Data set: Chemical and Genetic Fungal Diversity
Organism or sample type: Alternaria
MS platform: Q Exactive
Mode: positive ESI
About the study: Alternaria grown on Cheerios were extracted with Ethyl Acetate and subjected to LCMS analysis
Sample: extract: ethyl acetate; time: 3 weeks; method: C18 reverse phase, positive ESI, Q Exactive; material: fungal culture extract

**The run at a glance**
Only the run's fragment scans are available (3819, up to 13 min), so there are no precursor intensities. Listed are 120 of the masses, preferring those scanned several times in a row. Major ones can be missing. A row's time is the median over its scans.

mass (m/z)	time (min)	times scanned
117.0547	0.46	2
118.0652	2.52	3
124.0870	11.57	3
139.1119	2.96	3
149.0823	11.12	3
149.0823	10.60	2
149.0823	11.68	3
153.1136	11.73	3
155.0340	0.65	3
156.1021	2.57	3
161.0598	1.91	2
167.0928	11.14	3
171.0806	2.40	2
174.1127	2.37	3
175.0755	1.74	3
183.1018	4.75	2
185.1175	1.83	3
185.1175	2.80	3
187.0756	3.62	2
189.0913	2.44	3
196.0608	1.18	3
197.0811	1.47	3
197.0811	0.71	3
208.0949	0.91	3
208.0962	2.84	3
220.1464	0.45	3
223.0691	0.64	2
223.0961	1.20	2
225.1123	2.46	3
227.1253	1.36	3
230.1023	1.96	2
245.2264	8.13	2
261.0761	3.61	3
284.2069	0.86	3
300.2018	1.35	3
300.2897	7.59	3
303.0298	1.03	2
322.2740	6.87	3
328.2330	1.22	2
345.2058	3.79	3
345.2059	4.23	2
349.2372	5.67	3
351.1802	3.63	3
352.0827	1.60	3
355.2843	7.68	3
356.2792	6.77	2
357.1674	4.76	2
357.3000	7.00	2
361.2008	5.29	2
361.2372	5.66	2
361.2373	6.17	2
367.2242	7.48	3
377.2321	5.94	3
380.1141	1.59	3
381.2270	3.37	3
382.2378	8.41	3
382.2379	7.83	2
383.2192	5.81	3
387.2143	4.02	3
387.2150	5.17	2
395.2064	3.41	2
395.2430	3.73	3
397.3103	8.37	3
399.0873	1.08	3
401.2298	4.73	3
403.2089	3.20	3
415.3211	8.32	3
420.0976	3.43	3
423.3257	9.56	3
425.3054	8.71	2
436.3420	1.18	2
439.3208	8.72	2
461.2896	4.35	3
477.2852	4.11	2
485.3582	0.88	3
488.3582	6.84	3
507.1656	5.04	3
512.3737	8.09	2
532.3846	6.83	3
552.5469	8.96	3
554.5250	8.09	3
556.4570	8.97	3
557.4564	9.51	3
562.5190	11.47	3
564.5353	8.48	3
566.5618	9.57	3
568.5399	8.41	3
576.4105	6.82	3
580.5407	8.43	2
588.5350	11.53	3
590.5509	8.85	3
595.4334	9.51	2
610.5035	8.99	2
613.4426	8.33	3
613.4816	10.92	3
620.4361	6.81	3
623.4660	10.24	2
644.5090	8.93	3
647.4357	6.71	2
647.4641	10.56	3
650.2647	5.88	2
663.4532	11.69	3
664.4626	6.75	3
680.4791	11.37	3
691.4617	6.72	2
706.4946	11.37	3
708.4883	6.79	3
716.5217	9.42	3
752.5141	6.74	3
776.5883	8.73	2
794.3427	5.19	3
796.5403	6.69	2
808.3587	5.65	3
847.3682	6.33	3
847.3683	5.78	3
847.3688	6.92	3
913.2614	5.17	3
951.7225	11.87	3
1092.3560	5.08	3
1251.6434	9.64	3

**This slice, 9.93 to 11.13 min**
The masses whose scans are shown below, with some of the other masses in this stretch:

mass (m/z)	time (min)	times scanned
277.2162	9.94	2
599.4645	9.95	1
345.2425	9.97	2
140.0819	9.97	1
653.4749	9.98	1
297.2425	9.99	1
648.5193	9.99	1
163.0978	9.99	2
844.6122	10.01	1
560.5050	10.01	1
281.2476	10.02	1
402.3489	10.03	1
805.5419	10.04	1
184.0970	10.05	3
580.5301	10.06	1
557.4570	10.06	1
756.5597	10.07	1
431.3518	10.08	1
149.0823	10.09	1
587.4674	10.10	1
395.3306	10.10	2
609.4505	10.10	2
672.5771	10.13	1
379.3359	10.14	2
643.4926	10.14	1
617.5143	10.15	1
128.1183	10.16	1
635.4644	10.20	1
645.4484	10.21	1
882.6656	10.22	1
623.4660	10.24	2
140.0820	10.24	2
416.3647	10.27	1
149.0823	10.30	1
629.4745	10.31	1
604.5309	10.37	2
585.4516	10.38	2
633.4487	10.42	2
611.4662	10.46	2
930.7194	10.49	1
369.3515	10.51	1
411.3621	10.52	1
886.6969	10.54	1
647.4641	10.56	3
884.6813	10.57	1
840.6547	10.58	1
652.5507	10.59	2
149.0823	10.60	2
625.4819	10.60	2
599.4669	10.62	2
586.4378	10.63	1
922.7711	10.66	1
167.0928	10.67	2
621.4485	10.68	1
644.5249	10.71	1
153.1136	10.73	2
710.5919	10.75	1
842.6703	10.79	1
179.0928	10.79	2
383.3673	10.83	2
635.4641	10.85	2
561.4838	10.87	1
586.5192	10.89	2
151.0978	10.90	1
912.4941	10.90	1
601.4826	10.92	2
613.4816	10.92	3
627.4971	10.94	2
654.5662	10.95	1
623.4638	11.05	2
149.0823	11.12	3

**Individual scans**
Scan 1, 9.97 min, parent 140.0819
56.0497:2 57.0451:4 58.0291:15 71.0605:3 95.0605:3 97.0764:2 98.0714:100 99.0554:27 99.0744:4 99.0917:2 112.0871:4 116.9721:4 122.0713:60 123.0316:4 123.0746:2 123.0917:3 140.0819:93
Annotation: C6H10N3O+; most likely C6H9N3O as [M+H]+. No structure assigned. (p = 0.84).
Peak formulas, by exact mass:
- 57.0451 C2H5N2+ loss of C4H5NO
- 58.0291 C2H4NO+ loss of C4H6N2
- 98.0714 C4H8N3+ loss of C2H2O
- 99.0554 C4H7N2O+ loss of C2H3N
- 112.0871 C5H10N3+ loss of CO
- 122.0713 C6H8N3+ loss of H2O
- 140.0819 precursor

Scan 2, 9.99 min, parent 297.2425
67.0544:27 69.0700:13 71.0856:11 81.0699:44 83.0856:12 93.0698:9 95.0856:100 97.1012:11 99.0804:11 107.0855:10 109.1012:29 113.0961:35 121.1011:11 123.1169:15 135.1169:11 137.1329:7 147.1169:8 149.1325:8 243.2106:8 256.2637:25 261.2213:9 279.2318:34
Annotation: Composition C18H33O3+; not identified further. (p = 1.00).
Peak formulas, by exact mass:
- 67.0544 C5H7+
- 69.0700 C5H9+
- 71.0856 C5H11+
- 81.0699 C6H9+
- 83.0856 C6H11+
- 93.0698 C7H9+
- 95.0856 C7H11+
- 97.1012 C7H13+
- 99.0804 C6H11O+ loss of C12H22O2
- 107.0855 C8H11+ loss of C10H22O3
- 109.1012 C8H13+ loss of C10H20O3
- 113.0961 C7H13O+ loss of C11H20O2
- 123.1169 C9H15+ loss of C9H18O3
- 135.1169 C10H15+ loss of C8H18O3
- 137.1329 C10H17+ loss of C8H16O3
- 147.1169 C11H15+
- 149.1325 C11H17+ loss of C7H16O3
- 243.2106 C18H27+ loss of 3 H2O
- 261.2213 C18H29O+ loss of 2 H2O
- 279.2318 C18H31O2+ loss of H2O

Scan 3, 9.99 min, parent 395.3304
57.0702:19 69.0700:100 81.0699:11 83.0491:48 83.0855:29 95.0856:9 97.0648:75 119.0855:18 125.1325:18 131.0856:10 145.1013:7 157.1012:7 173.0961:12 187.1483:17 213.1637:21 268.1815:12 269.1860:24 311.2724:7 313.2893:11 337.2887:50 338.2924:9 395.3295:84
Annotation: Composition C28H43O+; not identified further. (p = 0.95).
Peak formulas, by exact mass:
- 57.0702 C4H9+
- 69.0700 C5H9+
- 81.0699 C6H9+
- 83.0491 C5H7O+
- 83.0855 C6H11+
- 95.0856 C7H11+
- 97.0648 C6H9O+
- 119.0855 C9H11+
- 125.1325 C9H17+
- 131.0856 C10H11+
- 145.1013 C11H13+
- 157.1012 C12H13+
- 173.0961 C12H13O+
- 187.1483 C14H19+
- 213.1637 C16H21+ loss of C12H22O
- 268.1815 C19H24O+•
- 313.2893 C23H37+ loss of C5H6O
- 337.2887 C25H37+ loss of C3H6O
- 395.3295 precursor

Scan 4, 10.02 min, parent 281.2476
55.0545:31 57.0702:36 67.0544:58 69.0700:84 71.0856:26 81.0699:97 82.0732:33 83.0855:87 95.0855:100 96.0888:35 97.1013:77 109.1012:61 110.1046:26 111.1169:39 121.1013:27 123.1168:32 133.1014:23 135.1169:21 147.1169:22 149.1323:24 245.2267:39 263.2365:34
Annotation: Composition C18H33O2+; not identified further. (p = 1.00). Likely class: Fatty Acyls.
Peak formulas, by exact mass:
- 55.0545 C4H7+
- 57.0702 C4H9+
- 67.0544 C5H7+
- 69.0700 C5H9+
- 71.0856 C5H11+
- 81.0699 C6H9+
- 83.0855 C6H11+ loss of C12H22O2
- 95.0855 C7H11+ loss of C11H22O2
- 97.1013 C7H13+ loss of C11H20O2
- 109.1012 C8H13+ loss of C10H20O2
- 111.1169 C8H15+ loss of C10H18O2
- 123.1168 C9H15+ loss of C9H18O2
- 133.1014 C10H13+
- 135.1169 C10H15+ loss of C8H18O2
- 147.1169 C11H15+
- 149.1323 C11H17+ loss of C7H16O2
- 245.2267 C18H29+ loss of 2 H2O
- 263.2365 C18H31O+ loss of H2O

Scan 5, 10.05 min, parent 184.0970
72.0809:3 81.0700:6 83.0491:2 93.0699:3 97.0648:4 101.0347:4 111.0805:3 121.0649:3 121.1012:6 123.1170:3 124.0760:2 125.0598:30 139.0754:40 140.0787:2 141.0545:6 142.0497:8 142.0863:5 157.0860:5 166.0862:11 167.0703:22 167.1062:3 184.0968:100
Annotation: C9H14NO3+; most likely C9H13NO3 as [M+H]+. No structure assigned. (p = 0.91).
Possible structures for C9H13NO3 [M+H]+ (probability):
- 3-Aipta, CC(=O)C1=C(O)C(C(C)C)NC1=O, p=0.15
- none of these, p=0.85
Peak formulas, by exact mass:
- 72.0809 C4H10N+ loss of C5H4O3
- 81.0700 C6H9+ loss of C3H5NO3
- 83.0491 C5H7O+ loss of C4H7NO2
- 93.0699 C7H9+ loss of C2H5NO3
- 97.0648 C6H9O+ loss of C3H5NO2
- 111.0805 C7H11O+ loss of C2H3NO2
- 121.0649 C8H9O+ loss of CH5NO2
- 124.0760 C7H10NO+ loss of C2H4O2
- 125.0598 C7H9O2+ loss of C2H5NO
- 139.0754 C8H11O2+ loss of CH3NO
- 141.0545 C7H9O3+ loss of C2H5N
- 142.0497 C6H8NO3+ loss of C3H6
- 142.0863 C7H12NO2+ loss of C2H2O
- 157.0860 C8H13O3+ loss of HCN
- 166.0862 C9H12NO2+ loss of H2O
- 167.0703 C9H11O3+ loss of NH3
- 184.0968 precursor

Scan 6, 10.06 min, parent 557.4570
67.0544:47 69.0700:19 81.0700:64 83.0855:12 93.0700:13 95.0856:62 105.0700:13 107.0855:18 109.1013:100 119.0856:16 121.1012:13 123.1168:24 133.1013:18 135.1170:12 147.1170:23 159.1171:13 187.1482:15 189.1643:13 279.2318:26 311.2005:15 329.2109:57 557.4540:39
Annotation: Composition C36H61O4+; not identified further. (p = 1.00).
Peak formulas, by exact mass:
- 67.0544 C5H7+
- 69.0700 C5H9+
- 81.0700 C6H9+
- 83.0855 C6H11+
- 93.0700 C7H9+
- 95.0856 C7H11+
- 105.0700 C8H9+
- 107.0855 C8H11+
- 109.1013 C8H13+
- 119.0856 C9H11+
- 123.1168 C9H15+
- 133.1013 C10H13+
- 135.1170 C10H15+
- 147.1170 C11H15+
- 159.1171 C12H15+
- 187.1482 C14H19+
- 189.1643 C14H21+
- 279.2318 C18H31O2+
- 329.2109 C21H29O3+
- 557.4540 precursor

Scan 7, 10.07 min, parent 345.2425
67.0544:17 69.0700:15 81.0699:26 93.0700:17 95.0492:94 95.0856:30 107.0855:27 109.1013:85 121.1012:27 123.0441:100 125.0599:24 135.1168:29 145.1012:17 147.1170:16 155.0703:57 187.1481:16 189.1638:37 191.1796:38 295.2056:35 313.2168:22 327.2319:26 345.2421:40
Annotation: Composition C22H33O3+; not identified further. (p = 1.00).
Peak formulas, by exact mass:
- 67.0544 C5H7+
- 69.0700 C5H9+
- 81.0699 C6H9+
- 93.0700 C7H9+
- 95.0492 C6H7O+
- 95.0856 C7H11+
- 107.0855 C8H11+
- 109.1013 C8H13+
- 123.0441 C7H7O2+
- 125.0599 C7H9O2+
- 135.1168 C10H15+
- 145.1012 C11H13+
- 147.1170 C11H15+ loss of C11H18O3
- 155.0703 C8H11O3+ loss of C14H22
- 187.1481 C14H19+ loss of C8H14O3
- 189.1638 C14H21+ loss of C8H12O3
- 191.1796 C14H23+ loss of C8H10O3
- 295.2056 C21H27O+
- 313.2168 C21H29O2+ loss of CH4O
- 327.2319 C22H31O2+ loss of H2O
- 345.2421 precursor

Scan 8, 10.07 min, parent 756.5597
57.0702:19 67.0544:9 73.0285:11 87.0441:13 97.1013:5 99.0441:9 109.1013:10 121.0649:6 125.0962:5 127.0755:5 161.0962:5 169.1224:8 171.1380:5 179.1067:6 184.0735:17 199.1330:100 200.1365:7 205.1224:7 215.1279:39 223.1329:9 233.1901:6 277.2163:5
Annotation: Small ions: 169.1224 C10H17O2+, 127.0755 C7H11O2+, 121.0649 C8H9O+, 109.1013 C8H13+, 99.0441 C5H7O2+, 97.1013 C7H13+, 87.0441 C4H7O2+, 73.0285 C3H5O2+, 67.0544 C5H7+, 57.0702 C4H9+. Tentative formulas, best first: C42H78NO10+ 0.18; C40H79NNaO10+ 0.15. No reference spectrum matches.

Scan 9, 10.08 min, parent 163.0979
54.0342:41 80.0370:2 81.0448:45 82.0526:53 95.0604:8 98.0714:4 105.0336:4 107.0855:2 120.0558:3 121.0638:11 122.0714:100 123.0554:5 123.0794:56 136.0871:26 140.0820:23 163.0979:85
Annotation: Composition C8H11N4+; not identified further. (p = 1.00).
Peak formulas, by exact mass:
- 54.0342 C3H4N+ loss of C5H7N3
- 81.0448 C4H5N2+ loss of C4H6N2
- 95.0604 C5H7N2+ loss of C3H4N2
- 121.0638 C6H7N3+•
- 122.0714 C6H8N3+ loss of C2H3N
- 123.0794 C6H9N3+•
- 136.0871 C7H10N3+ loss of HCN
- 163.0979 precursor

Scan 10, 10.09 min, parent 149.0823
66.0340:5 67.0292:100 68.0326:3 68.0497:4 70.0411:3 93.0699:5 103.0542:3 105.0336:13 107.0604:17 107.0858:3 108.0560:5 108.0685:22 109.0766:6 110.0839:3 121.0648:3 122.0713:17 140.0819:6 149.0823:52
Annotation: Composition C7H9N4+; not identified further. (p = 1.00).
Peak formulas, by exact mass:
- 66.0340 C4H4N+ loss of C3H5N3
- 67.0292 C3H3N2+ loss of C4H6N2
- 107.0604 C6H7N2+ loss of CH2N2
- 108.0560 C5H6N3+ loss of C2H3N
- 108.0685 C6H8N2+•
- 109.0766 C6H9N2+ loss of CN2
- 122.0713 C6H8N3+ loss of HCN
- 149.0823 precursor

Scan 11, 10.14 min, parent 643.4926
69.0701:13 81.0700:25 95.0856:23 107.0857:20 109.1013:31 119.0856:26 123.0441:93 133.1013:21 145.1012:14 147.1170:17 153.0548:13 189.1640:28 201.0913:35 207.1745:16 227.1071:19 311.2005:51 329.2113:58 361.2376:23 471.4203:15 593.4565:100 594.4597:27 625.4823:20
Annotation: C40H67O6+; most likely C40H66O6 as [M+H]+. No structure assigned. (p = 0.87).
Peak formulas, by exact mass:
- 69.0701 C5H9+
- 81.0700 C6H9+
- 95.0856 C7H11+
- 107.0857 C8H11+
- 109.1013 C8H13+
- 119.0856 C9H11+
- 123.0441 C7H7O2+
- 133.1013 C10H13+
- 145.1012 C11H13+
- 147.1170 C11H15+
- 153.0548 C8H9O3+
- 189.1640 C14H21+
- 201.0913 C13H13O2+
- 207.1745 C14H23O+
- 227.1071 C15H15O2+
- 311.2005 C21H27O2+
- 329.2113 C21H29O3+
- 361.2376 C22H33O4+
- 471.4203 C32H55O2+ loss of C8H12O4
- 593.4565 C39H61O4+
- 625.4823 C40H65O5+ loss of H2O

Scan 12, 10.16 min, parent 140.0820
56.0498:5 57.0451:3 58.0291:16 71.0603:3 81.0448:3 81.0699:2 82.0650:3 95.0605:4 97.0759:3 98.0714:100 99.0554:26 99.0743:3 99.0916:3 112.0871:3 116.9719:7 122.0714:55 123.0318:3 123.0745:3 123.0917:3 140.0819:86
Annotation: C6H10N3O+; most likely C6H9N3O as [M+H]+. No structure assigned. (p = 0.84).
Peak formulas, by exact mass:
- 56.0498 C3H6N+ loss of C3H4N2O
- 58.0291 C2H4NO+ loss of C4H6N2
- 95.0605 C5H7N2+ loss of CH3NO
- 98.0714 C4H8N3+ loss of C2H2O
- 99.0554 C4H7N2O+ loss of C2H3N
- 122.0714 C6H8N3+ loss of H2O
- 140.0819 precursor

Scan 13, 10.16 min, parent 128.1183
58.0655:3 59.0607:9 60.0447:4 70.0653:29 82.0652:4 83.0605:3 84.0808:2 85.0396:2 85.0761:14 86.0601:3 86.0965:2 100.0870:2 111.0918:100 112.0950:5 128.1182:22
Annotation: Composition C6H14N3+; not identified further. (p = 1.00).
Possible structures for C6H13N3 [M+H]+ (probability):
- 2-(2-methyl-4,5-dihydroimidazol-1-yl)ethanamine, CC1=NCCN1CCN, p=0.10
- none of these, p=0.90
Peak formulas, by exact mass:
- 59.0607 C2H7N2+ loss of C4H7N
- 70.0653 C4H8N+ loss of C2H6N2
- 85.0761 C4H9N2+ loss of C2H5N
- 111.0918 C6H11N2+ loss of NH3
- 128.1182 precursor

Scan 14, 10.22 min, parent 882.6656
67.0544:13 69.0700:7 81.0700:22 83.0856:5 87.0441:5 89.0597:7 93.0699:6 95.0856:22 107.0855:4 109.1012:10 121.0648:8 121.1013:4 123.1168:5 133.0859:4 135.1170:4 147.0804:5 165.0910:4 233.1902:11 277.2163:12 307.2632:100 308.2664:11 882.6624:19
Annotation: Small ions: 121.0648 C8H9O+, 109.1012 C8H13+, 95.0856 C7H11+, 93.0699 C7H9+, 89.0597 C4H9O2+, 87.0441 C4H7O2+, 83.0856 C6H11+, 81.0700 C6H9+, 69.0700 C5H9+, 67.0544 C5H7+. Formula: undetermined. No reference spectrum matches.

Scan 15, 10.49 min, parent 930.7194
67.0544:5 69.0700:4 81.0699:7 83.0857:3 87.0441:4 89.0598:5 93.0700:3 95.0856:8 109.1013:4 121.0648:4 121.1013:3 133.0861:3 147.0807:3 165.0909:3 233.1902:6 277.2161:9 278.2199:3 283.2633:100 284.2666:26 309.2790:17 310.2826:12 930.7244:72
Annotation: Small ions: 95.0856 C7H11+, 81.0699 C6H9+, 67.0544 C5H7+. Formula: undetermined. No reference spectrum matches.

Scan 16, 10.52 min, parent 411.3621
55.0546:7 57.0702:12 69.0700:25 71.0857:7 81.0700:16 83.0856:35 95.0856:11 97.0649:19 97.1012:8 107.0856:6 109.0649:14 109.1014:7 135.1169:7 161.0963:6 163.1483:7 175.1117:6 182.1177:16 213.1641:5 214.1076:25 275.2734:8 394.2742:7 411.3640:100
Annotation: Composition C29H47O+; not identified further. Another ion of the same compound would help confirm this. (p = 0.93).
Peak formulas, by exact mass:
- 55.0546 C4H7+
- 57.0702 C4H9+
- 69.0700 C5H9+
- 71.0857 C5H11+
- 81.0700 C6H9+
- 83.0856 C6H11+
- 95.0856 C7H11+
- 97.0649 C6H9O+
- 97.1012 C7H13+
- 107.0856 C8H11+
- 109.0649 C7H9O+
- 109.1014 C8H13+
- 135.1169 C10H15+
- 161.0963 C11H13O+
- 163.1483 C12H19+
- 175.1117 C12H15O+
- 213.1641 C16H21+ loss of C13H26O
- 275.2734 C20H35+ loss of C9H12O
- 411.3640 precursor

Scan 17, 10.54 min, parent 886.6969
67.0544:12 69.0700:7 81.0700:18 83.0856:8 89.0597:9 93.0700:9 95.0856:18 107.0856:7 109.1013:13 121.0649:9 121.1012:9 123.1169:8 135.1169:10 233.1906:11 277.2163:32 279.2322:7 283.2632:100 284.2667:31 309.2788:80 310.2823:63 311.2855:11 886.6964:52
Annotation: Small ions: 135.1169 C10H15+, 123.1169 C9H15+, 121.0649 C8H9O+, 109.1013 C8H13+, 107.0856 C8H11+, 95.0856 C7H11+, 93.0700 C7H9+, 89.0597 C4H9O2+, 83.0856 C6H11+, 81.0700 C6H9+, 69.0700 C5H9+, 67.0544 C5H7+. Formula: undetermined. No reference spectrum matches.

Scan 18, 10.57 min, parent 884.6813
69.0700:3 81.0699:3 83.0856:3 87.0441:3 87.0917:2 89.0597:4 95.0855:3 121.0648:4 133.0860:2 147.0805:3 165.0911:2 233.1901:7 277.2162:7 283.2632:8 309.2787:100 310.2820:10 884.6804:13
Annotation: C50H94NO11+; most likely C50H90O11 as [M+NH4]+. No structure assigned. (p = 0.78). Likely class: Benzene and substituted derivatives.
Possible structures for C50H90O11 [M+NH4]+ (probability):
- CCCCCCCCC=CCCCCCCCC(=O)OCCOCCOCCOCCOCCOCCOCCOCCOCCOc1ccc(CCCCCCCC)cc1 (in silico), p=0.20
- none of these, p=0.80
Peak formulas, by exact mass:
- 121.0648 C8H9O+
- 233.1901 C16H25O+
- 277.2162 C18H29O2+
- 283.2632 C18H35O2+
- 309.2787 C20H37O2+
- 884.6804 precursor

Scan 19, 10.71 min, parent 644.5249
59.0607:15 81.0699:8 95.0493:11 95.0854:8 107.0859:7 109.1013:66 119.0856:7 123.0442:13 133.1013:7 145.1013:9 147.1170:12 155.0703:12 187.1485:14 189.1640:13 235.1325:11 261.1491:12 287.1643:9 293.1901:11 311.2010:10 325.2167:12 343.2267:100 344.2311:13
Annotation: C40H70NO5+; most likely C40H66O5 as [M+NH4]+. No structure assigned. (p = 0.98).
Peak formulas, by exact mass:
- 81.0699 C6H9+
- 95.0493 C6H7O+
- 95.0854 C7H11+
- 107.0859 C8H11+
- 109.1013 C8H13+
- 119.0856 C9H11+
- 123.0442 C7H7O2+
- 133.1013 C10H13+
- 145.1013 C11H13+
- 147.1170 C11H15+
- 155.0703 C8H11O3+
- 187.1485 C14H19+
- 189.1640 C14H21+
- 235.1325 C14H19O3+
- 261.1491 C16H21O3+
- 287.1643 C18H23O3+
- 293.1901 C21H25O+
- 311.2010 C21H27O2+
- 325.2167 C22H29O2+
- 343.2267 C22H31O3+

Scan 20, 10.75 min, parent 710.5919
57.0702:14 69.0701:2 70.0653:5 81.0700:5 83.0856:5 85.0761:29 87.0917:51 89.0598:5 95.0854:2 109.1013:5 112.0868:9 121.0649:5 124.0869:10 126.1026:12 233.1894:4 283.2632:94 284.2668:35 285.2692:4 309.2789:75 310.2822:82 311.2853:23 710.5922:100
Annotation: Small ions: 126.1026 C6H12N3+, 124.0869 C6H10N3+, 121.0649 C8H9O+, 112.0868 C5H10N3+, 109.1013 C8H13+, 89.0598 C4H9O2+, 87.0917 C4H11N2+, 85.0761 C4H9N2+, 83.0856 C6H11+, 70.0653 C4H8N+, 57.0702 C4H9+. Formula: undetermined. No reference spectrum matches.

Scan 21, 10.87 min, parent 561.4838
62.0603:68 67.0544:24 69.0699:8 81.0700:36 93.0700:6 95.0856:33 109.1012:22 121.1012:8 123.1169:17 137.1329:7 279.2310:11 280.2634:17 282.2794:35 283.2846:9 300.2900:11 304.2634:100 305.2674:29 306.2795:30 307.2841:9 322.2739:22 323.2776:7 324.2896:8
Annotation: Tentative formulas, best first: C31H65N2O6+ 0.72. Assuming C31H65N2O6+: assigned ions: 306.2795 C20H36NO+, 304.2634 C20H34NO+, 300.2900 C18H38NO2+, 282.2794 C18H36NO+, 280.2634 C18H34NO+, 137.1329 C10H17+, 123.1169 C9H15+, 109.1012 C8H13+, 95.0856 C7H11+, 93.0700 C7H9+, 81.0700 C6H9+, 69.0699 C5H9+, 67.0544 C5H7+, 62.0603 C2H8NO+. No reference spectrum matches.

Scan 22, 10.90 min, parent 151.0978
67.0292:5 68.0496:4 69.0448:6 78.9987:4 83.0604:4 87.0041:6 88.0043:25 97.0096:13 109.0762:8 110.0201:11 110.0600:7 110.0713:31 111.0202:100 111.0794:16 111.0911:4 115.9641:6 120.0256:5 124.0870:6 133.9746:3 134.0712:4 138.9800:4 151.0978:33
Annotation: Tentative composition C7H11N4+. Some main peaks are unassigned, so the spectrum may be mixed.

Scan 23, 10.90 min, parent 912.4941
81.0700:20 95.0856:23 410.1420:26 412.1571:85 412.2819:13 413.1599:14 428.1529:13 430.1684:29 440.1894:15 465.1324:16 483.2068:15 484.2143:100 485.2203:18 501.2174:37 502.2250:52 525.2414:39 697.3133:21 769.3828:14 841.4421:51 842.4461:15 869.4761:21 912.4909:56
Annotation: Small ions: 95.0856 C7H11+, 81.0700 C6H9+. Formula: undetermined. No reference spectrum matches.

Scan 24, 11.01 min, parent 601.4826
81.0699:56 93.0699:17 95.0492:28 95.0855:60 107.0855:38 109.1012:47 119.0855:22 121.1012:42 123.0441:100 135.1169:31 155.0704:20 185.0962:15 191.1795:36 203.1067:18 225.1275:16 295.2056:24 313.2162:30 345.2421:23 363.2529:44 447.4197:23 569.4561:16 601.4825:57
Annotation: Tentative composition C38H65O5+. (p = 0.78).
Peak formulas, by exact mass:
- 81.0699 C6H9+
- 93.0699 C7H9+
- 95.0492 C6H7O+
- 95.0855 C7H11+
- 107.0855 C8H11+
- 109.1012 C8H13+
- 119.0855 C9H11+
- 123.0441 C7H7O2+
- 135.1169 C10H15+
- 155.0704 C8H11O3+
- 185.0962 C13H13O+
- 191.1795 C14H23+
- 203.1067 C13H15O2+
- 225.1275 C16H17O+
- 295.2056 C21H27O+
- 313.2162 C21H29O2+
- 345.2421 C22H33O3+
- 363.2529 C22H35O4+
- 447.4197 C30H55O2+ loss of C8H10O3
- 569.4561 C37H61O4+ loss of CH4O
- 601.4825 precursor

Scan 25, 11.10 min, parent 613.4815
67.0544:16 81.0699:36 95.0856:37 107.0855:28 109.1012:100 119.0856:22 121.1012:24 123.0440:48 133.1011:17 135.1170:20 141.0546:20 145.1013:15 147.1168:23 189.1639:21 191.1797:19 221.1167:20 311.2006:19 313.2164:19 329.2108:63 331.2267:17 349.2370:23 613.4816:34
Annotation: Tentative composition C39H65O5+. (p = 0.63).
Peak formulas, by exact mass:
- 67.0544 C5H7+
- 81.0699 C6H9+
- 95.0856 C7H11+
- 107.0855 C8H11+
- 109.1012 C8H13+
- 119.0856 C9H11+
- 123.0440 C7H7O2+
- 133.1011 C10H13+
- 135.1170 C10H15+
- 141.0546 C7H9O3+
- 145.1013 C11H13+
- 147.1168 C11H15+
- 189.1639 C14H21+
- 191.1797 C14H23+
- 221.1167 C13H17O3+
- 311.2006 C21H27O2+
- 313.2164 C21H29O2+
- 329.2108 C21H29O3+
- 331.2267 C21H31O3+
- 349.2370 C21H33O4+
- 613.4816 precursor

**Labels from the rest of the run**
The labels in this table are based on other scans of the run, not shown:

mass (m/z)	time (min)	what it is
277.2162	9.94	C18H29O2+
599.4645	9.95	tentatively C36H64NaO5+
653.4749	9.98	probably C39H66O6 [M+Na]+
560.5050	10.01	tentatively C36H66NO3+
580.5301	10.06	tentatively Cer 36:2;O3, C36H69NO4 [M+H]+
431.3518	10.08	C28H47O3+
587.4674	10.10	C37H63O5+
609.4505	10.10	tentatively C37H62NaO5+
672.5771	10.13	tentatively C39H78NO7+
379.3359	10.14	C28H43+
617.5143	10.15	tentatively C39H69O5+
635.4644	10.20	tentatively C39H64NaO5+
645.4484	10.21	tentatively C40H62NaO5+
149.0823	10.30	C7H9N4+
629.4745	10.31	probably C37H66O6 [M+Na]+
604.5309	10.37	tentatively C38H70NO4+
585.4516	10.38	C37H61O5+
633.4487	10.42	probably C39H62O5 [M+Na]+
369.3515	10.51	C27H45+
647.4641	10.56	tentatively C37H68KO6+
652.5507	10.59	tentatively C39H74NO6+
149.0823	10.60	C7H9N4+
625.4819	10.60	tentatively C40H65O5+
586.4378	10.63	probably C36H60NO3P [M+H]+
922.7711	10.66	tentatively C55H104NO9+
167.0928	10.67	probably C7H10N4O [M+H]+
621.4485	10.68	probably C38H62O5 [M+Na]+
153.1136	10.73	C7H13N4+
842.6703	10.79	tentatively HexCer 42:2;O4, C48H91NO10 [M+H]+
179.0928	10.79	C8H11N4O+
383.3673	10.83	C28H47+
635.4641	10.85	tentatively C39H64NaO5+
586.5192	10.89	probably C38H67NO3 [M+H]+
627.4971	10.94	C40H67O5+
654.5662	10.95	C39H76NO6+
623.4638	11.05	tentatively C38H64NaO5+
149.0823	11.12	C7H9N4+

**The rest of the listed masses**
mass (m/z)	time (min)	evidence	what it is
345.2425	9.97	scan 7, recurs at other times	C22H33O3+ (perhaps background, or a peak's tail)
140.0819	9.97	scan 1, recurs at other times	probably C6H9N3O [M+H]+ (perhaps background, or a peak's tail)
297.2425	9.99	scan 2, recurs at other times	C18H33O3+ (perhaps background, or a peak's tail)
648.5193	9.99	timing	probably [M+NH4]+ of the molecule that gives 653.4749 (C39H66O6)
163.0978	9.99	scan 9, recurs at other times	C8H11N4+ (perhaps background, or a peak's tail)
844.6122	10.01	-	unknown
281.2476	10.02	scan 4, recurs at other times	C18H33O2+ (perhaps background, or a peak's tail)
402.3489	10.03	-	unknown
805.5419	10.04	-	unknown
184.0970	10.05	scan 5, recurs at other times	probably C9H13NO3 [M+H]+ (perhaps background, or a peak's tail)
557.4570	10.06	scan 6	C36H61O4+
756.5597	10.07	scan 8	unknown
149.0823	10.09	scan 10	C7H9N4+
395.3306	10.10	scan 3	C28H43O+
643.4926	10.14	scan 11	probably C40H66O6 [M+H]+
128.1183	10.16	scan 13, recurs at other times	C6H14N3+ (perhaps background, or a peak's tail)
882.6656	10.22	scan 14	unknown
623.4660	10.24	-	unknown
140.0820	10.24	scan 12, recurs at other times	probably C6H9N3O [M+H]+ (perhaps background, or a peak's tail)
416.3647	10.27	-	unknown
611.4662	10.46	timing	probably [M+H]+ of the molecule that gives 633.4487 (C39H62O5)
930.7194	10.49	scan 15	unknown
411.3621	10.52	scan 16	probably C29H47O+
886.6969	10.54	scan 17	unknown
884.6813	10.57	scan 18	probably C50H90O11 [M+NH4]+
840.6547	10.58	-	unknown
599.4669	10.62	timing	probably [M+H]+ of the molecule that gives 621.4485 (C38H62O5)
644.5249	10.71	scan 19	probably C40H66O5 [M+NH4]+
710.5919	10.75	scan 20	unknown
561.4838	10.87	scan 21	unknown
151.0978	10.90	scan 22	tentatively C7H11N4+ (the spectrum may be mixed)
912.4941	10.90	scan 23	unknown
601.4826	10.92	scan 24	tentatively C38H65O5+
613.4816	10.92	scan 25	tentatively C39H65O5+

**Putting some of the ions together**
- At 9.98 min, 2 masses probably come from one molecule, C39H66O6: 653.4749 [M+Na]+ and 648.5193 [M+NH4]+.
- At 10.42 min, 2 masses probably come from one molecule, C39H62O5: 633.4487 [M+Na]+ and 611.4662 [M+H]+.
- At 10.68 min, 2 masses probably come from one molecule, C38H62O5: 621.4485 [M+Na]+ and 599.4669 [M+H]+.